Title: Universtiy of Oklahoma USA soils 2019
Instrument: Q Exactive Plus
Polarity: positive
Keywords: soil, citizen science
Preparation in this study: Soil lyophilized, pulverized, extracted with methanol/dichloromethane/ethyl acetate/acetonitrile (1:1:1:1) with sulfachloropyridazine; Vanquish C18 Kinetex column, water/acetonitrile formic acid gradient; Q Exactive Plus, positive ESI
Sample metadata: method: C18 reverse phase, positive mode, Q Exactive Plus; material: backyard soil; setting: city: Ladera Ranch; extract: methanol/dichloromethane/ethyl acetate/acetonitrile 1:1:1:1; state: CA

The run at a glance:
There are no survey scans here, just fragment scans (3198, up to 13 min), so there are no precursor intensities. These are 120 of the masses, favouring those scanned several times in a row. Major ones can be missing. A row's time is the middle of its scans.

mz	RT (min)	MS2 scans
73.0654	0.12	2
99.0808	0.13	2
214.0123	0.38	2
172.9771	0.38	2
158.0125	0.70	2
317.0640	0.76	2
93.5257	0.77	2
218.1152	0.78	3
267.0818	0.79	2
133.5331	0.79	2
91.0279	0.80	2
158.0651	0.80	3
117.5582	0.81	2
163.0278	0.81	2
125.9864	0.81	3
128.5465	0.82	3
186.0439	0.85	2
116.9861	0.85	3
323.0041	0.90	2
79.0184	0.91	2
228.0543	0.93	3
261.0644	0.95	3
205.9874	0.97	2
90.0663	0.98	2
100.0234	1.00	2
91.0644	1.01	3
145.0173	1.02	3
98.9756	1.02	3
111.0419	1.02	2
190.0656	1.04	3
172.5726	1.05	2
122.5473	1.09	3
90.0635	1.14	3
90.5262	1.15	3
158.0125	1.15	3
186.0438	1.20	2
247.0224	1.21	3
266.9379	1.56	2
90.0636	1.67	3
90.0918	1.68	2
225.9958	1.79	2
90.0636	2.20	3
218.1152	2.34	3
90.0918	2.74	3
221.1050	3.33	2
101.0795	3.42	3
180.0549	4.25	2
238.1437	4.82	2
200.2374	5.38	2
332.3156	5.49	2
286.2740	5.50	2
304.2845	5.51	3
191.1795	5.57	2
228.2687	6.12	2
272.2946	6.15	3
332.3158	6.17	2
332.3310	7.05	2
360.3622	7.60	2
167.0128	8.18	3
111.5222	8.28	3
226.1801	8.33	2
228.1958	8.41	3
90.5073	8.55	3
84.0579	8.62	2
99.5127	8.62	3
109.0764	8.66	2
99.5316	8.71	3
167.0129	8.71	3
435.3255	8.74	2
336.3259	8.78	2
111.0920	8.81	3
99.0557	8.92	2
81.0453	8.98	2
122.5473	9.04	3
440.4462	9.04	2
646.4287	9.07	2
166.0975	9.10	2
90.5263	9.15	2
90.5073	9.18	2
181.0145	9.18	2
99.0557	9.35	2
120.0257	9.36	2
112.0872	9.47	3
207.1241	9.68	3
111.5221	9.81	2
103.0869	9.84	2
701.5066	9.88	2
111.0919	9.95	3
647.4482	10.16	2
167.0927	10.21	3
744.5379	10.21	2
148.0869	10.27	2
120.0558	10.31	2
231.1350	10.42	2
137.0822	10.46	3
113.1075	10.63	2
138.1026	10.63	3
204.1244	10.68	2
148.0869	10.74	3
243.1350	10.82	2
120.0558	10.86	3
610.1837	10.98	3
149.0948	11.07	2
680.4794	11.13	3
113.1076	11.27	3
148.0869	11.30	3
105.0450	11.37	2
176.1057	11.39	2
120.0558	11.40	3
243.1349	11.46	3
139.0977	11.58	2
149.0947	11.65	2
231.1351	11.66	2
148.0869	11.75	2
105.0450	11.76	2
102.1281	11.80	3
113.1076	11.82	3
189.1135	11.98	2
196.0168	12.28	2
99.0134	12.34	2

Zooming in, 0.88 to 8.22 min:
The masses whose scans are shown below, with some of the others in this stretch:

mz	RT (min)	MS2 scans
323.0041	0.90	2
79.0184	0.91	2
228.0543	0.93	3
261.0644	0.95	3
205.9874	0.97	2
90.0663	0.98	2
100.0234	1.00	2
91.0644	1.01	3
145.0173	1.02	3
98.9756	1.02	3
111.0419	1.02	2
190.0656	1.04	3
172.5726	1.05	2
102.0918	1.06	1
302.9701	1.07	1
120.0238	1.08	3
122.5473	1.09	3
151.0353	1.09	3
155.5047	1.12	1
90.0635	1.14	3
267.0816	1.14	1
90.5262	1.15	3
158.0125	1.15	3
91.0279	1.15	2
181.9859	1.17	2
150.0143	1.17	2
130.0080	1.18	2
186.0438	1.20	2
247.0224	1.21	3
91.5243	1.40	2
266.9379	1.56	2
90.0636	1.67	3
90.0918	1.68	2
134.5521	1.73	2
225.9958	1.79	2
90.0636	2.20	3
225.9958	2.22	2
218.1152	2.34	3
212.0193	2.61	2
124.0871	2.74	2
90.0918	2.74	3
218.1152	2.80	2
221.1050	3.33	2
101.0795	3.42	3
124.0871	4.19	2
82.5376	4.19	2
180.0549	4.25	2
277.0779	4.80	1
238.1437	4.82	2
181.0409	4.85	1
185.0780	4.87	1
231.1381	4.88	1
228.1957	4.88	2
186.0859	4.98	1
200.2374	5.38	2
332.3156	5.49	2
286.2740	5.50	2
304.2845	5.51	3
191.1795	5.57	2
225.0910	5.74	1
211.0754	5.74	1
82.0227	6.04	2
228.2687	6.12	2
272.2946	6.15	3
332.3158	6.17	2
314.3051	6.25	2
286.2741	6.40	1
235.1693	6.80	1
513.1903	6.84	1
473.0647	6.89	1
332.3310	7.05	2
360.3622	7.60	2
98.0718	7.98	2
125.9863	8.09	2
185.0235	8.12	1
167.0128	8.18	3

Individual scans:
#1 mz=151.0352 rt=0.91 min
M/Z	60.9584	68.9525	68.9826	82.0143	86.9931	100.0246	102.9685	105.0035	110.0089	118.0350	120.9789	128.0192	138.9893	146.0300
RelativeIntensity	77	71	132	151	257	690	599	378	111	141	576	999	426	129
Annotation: Probably not a sample metabolite as such: magnesium adduct ion, MgC5H7N2O2+. This scan alone may not settle the call. Estimated probability 0.77.

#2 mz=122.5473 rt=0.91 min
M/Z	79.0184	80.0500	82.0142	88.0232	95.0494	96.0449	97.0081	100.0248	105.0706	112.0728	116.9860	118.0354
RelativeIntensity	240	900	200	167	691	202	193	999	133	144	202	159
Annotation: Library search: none. No formula scored well.

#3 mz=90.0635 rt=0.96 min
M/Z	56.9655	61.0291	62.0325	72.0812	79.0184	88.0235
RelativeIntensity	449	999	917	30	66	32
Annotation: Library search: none. No formula scored well. Losses from the precursor: C2H4 to 62.0325.

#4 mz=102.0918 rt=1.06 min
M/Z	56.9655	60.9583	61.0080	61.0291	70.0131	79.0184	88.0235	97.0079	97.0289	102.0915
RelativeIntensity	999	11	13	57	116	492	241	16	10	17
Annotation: Ion formula probably C5H12NO+. This ion alone may not settle the call. Much of the strong signal is not assigned to this ion.

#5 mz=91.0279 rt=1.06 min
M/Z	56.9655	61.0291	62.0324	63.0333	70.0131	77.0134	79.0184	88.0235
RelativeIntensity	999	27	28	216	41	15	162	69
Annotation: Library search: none. No formula scored well. Losses from the precursor: CO to 63.0333.

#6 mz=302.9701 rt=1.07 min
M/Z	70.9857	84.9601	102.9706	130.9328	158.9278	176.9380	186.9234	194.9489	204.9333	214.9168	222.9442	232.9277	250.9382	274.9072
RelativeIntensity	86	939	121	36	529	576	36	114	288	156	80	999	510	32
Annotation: Reads as inorganic or metal-containing ion. Estimated probability 0.80.

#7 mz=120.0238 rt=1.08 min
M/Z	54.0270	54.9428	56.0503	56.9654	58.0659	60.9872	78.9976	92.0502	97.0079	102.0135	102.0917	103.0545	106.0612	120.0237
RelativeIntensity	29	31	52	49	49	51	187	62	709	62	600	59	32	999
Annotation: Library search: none. No formula scored well. By mass alone: 56.0503 C3H6N+.

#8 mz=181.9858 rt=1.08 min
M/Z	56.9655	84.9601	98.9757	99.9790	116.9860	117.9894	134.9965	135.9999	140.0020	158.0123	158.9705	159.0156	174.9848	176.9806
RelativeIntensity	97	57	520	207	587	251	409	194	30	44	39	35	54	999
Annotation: Reads as inorganic or metal-containing ion. Estimated probability 0.80.

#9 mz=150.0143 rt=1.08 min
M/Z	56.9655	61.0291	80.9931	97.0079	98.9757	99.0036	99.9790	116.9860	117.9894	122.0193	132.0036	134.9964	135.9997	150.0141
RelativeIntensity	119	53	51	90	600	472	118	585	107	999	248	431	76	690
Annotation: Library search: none. No formula scored well. Losses from the precursor: H2O to 132.0036, CO to 122.0193.

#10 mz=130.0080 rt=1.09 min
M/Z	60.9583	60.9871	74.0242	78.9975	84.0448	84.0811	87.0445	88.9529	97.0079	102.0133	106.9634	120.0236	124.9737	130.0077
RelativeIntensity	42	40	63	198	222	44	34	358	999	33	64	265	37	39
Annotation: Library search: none. No formula scored well.

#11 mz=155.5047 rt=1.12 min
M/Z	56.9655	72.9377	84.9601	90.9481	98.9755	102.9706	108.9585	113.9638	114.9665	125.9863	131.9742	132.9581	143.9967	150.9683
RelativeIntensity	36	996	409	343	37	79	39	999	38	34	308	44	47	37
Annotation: Reads as inorganic or metal-containing ion. Estimated probability 0.80.

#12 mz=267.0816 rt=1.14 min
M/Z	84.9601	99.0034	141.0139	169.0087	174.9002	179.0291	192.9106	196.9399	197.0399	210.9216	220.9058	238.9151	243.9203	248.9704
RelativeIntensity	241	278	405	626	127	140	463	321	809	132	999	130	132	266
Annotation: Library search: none. No formula scored well.

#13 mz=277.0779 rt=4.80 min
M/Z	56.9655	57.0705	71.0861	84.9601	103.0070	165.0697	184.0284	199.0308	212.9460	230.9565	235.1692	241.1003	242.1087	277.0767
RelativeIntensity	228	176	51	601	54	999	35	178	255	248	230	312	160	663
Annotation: Ion formula C19H14Cl+; adduct and structure open.

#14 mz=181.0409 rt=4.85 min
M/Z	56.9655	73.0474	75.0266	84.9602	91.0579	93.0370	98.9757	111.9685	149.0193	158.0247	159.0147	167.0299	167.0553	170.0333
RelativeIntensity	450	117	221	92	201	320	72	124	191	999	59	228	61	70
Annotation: Probably not a sample metabolite as such: calcium adduct ion, CaC7H11NO2+. Estimated probability 0.59.

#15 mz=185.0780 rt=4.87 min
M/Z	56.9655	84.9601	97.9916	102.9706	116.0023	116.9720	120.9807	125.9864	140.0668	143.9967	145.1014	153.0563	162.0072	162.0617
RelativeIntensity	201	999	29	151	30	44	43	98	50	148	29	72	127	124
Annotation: Reads as inorganic or metal-containing ion. Estimated probability 0.80.

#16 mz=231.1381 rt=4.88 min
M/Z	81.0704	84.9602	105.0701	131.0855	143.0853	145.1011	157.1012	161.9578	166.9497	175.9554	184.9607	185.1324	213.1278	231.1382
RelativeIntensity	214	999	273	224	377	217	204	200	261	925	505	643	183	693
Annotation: Ion formula C15H19O2+; adduct and structure open.

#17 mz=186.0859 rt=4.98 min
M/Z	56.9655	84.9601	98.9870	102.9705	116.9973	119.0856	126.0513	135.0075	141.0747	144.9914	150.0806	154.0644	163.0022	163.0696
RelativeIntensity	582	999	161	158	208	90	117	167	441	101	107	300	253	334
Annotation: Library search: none. No formula scored well.

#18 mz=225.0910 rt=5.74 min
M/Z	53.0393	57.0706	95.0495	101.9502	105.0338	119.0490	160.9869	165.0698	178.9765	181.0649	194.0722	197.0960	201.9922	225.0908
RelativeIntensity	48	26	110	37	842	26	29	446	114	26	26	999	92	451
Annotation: Ion formula C15H13O2+; adduct and structure open. Estimated probability 1.00.
Peaks:
  m/z 225.0908 C15H13O2+ (precursor)
  m/z 197.0960 C14H13O+
  m/z 165.0698 C13H9+
  m/z 105.0338 C7H5O+
  m/z 95.0495 C6H7O+
  m/z 53.0393 C4H5+

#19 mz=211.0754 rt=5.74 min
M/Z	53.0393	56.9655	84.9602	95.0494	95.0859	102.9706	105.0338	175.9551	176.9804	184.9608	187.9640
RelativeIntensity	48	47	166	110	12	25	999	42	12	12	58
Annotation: C14H11O2+; most likely C14H10O2 as [M+H]+. No structure assigned. Estimated probability 0.75.
Peaks:
  m/z 105.0338 C7H5O+
  m/z 95.0494 C6H7O+
  m/z 53.0393 C4H5+
Structure candidates for C14H10O2 [M+H]+, most likely first:
  Benzil, O=C(C(=O)c1ccccc1)c1ccccc1, p=44%
  something else, p=56%

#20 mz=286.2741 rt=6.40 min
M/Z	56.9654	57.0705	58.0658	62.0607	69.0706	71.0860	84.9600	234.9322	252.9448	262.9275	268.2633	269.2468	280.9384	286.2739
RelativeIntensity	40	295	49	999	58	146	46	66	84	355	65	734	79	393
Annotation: [M+H]+ of NAE 15:0, C17H35NO2 (rule-based lipid annotation). The spectrum gives chain length, not branching or attachment site.
Peaks:
  m/z 286.2739 C17H36NO2+ (precursor)
  m/z 269.2468 C17H33O2+
  m/z 268.2633 C17H34NO+
  m/z 71.0860 C5H11+
  m/z 69.0706 C5H9+
  m/z 62.0607 C2H8NO+
  m/z 58.0658 C3H8N+
  m/z 57.0705 C4H9+

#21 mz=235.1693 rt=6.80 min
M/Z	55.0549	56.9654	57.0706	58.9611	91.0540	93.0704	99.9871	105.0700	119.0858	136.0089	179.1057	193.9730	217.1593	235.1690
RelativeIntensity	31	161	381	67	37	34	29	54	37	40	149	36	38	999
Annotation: C15H23O2+; most likely C15H22O2 as [M+H]+. No structure assigned. Estimated probability 0.82.
Peaks:
  m/z 235.1690 C15H23O2+ (precursor)
  m/z 217.1593 C15H21O+
  m/z 119.0858 C9H11+
  m/z 105.0700 C8H9+
  m/z 93.0704 C7H9+
  m/z 91.0540 C7H7+
  m/z 57.0706 C4H9+
  m/z 55.0549 C4H7+
Structure candidates for C15H22O2 [M+H]+, most likely first:
  3,5-Ditert-butyl-4-hydroxybenzaldehyde, CC(C)(C)c1cc(C=O)cc(C(C)(C)C)c1O, p=21%
  3,5-Di-tert-butylsalicylaldehyde, CC(C)(C)c1cc(C=O)c(O)c(C(C)(C)C)c1, p=5%
  something else, p=74%

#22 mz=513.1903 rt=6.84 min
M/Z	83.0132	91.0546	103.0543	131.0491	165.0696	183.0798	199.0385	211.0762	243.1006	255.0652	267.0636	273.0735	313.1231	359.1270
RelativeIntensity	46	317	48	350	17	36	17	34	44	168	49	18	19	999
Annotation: C31H29O7+; most likely C31H28O7 as [M+H]+. No structure assigned. Estimated probability 0.97. Likely class: Diarylheptanoids.
Peaks:
  m/z 359.1270 C23H19O4+
  m/z 255.0652 C15H11O4+
  m/z 243.1006 C15H15O3+
  m/z 131.0491 C9H7O+
  m/z 103.0543 C8H7+
  m/z 91.0546 C7H7+
  m/z 83.0132 C4H3O2+
Structure candidates for C31H28O7 [M+H]+, most likely first:
  COc1cc(O)c(C(c2ccccc2)c2c(O)c(C)c(O)c3c2OC(c2ccccc2)CC3=O)c(O)c1C, p=10%
  something else, p=90%

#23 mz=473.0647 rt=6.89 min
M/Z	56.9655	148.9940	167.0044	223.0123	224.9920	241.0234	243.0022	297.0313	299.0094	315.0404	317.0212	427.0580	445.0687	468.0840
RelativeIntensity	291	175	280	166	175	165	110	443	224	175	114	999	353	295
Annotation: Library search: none. Tentative formulas, best first: C21H17N2O9S+ 0.28. Losses from the precursor: CO to 445.0687, CH2O2 to 427.0580, C6H8O6 to 297.0313.

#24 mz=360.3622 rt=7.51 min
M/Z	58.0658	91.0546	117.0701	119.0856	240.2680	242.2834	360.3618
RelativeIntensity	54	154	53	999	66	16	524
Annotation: [M]+ of C25H46N; a weak lead is (4-ethylphenyl)methyl-dimethyl-tetradecylazanium, CCCCCCCCCCCCCC[N+](C)(C)Cc1ccc(CC)cc1 or something close to it. Estimated probability 0.62. Likely class: Benzene and substituted derivatives.
Peaks:
  m/z 360.3618 C25H46N+ (precursor)
  m/z 240.2680 C16H34N+
  m/z 119.0856 C9H11+
  m/z 117.0701 C9H9+
  m/z 91.0546 C7H7+
  m/z 58.0658 C3H8N+

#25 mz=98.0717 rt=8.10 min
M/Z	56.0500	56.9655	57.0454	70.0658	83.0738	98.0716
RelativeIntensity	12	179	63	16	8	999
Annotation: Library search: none. No formula scored well. By mass alone: 70.0658 C4H8N+, 57.0454 C2H5N2+, 56.0500 C3H6N+.

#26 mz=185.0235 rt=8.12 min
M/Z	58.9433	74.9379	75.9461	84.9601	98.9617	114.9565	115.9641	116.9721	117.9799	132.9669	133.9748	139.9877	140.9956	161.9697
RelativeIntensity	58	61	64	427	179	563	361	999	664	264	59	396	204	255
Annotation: Reads as inorganic or metal-containing ion. Estimated probability 0.80.

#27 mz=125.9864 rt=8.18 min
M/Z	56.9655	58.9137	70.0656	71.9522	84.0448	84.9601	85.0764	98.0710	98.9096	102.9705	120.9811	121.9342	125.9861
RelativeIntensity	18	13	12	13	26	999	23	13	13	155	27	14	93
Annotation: Probably not a sample metabolite as such: calcium adduct ion, CaC3H4NO2+. Estimated probability 0.65.

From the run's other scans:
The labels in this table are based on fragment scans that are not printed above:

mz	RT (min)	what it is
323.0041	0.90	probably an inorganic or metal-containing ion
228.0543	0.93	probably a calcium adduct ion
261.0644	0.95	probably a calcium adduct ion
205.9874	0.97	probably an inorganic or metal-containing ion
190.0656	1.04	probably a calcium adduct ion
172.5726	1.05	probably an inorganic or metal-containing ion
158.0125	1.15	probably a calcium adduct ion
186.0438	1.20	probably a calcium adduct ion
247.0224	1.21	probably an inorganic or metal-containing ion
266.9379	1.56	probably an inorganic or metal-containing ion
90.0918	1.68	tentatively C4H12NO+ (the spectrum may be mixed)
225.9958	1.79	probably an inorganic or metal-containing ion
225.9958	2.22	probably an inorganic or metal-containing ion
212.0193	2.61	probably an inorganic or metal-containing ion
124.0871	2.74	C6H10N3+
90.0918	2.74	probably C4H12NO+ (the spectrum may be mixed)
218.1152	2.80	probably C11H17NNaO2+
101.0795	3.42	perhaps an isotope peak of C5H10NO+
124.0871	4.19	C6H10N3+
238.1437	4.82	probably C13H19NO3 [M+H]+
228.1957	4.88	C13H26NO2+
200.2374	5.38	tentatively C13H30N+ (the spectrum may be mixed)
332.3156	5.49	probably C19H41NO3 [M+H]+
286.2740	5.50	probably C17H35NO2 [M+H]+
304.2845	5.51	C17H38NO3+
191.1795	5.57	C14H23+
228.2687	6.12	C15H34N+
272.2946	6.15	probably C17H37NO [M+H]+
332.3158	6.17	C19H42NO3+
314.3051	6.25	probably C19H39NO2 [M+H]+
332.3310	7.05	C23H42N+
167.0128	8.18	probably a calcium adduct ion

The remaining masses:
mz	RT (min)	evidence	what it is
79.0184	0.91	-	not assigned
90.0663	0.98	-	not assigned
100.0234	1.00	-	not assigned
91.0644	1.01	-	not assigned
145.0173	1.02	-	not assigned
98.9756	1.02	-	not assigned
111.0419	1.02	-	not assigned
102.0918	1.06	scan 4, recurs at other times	tentatively C5H12NO+ (the spectrum may be mixed) (perhaps background, or a peak's tail)
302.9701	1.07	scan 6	probably an inorganic or metal-containing ion
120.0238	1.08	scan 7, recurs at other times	not assigned (perhaps background, or a peak's tail)
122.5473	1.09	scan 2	not assigned
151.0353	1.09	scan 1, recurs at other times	probably a magnesium adduct ion (perhaps background, or a peak's tail)
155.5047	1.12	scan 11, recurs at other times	probably an inorganic or metal-containing ion (perhaps background, or a peak's tail)
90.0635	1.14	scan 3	not assigned
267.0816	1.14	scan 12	not assigned
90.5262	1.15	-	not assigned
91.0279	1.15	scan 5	not assigned
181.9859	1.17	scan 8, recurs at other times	probably an inorganic or metal-containing ion (perhaps background, or a peak's tail)
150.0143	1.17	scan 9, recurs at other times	not assigned (perhaps background, or a peak's tail)
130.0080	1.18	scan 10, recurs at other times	not assigned (perhaps background, or a peak's tail)
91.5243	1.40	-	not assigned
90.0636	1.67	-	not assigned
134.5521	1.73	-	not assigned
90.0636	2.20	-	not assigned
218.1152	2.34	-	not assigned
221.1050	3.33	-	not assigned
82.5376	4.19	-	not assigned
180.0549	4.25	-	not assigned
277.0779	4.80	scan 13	probably C19H14Cl+
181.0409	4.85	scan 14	probably a calcium adduct ion
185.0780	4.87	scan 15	probably an inorganic or metal-containing ion
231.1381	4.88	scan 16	probably C15H19O2+
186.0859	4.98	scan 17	not assigned
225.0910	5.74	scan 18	C15H13O2+
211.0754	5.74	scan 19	probably C14H10O2 [M+H]+
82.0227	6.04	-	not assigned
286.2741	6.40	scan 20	NAE 15:0, C17H35NO2 [M+H]+
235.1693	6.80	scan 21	probably C15H22O2 [M+H]+
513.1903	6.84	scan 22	probably C31H28O7 [M+H]+
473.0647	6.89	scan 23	not assigned
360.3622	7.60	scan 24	tentatively (4-ethylphenyl)methyl-dimethyl-tetradecylazanium or an isomer, C25H46N [M]+, usually a lab contaminant
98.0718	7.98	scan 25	not assigned
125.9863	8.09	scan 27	probably a calcium adduct ion
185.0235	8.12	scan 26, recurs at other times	probably an inorganic or metal-containing ion (perhaps background, or a peak's tail)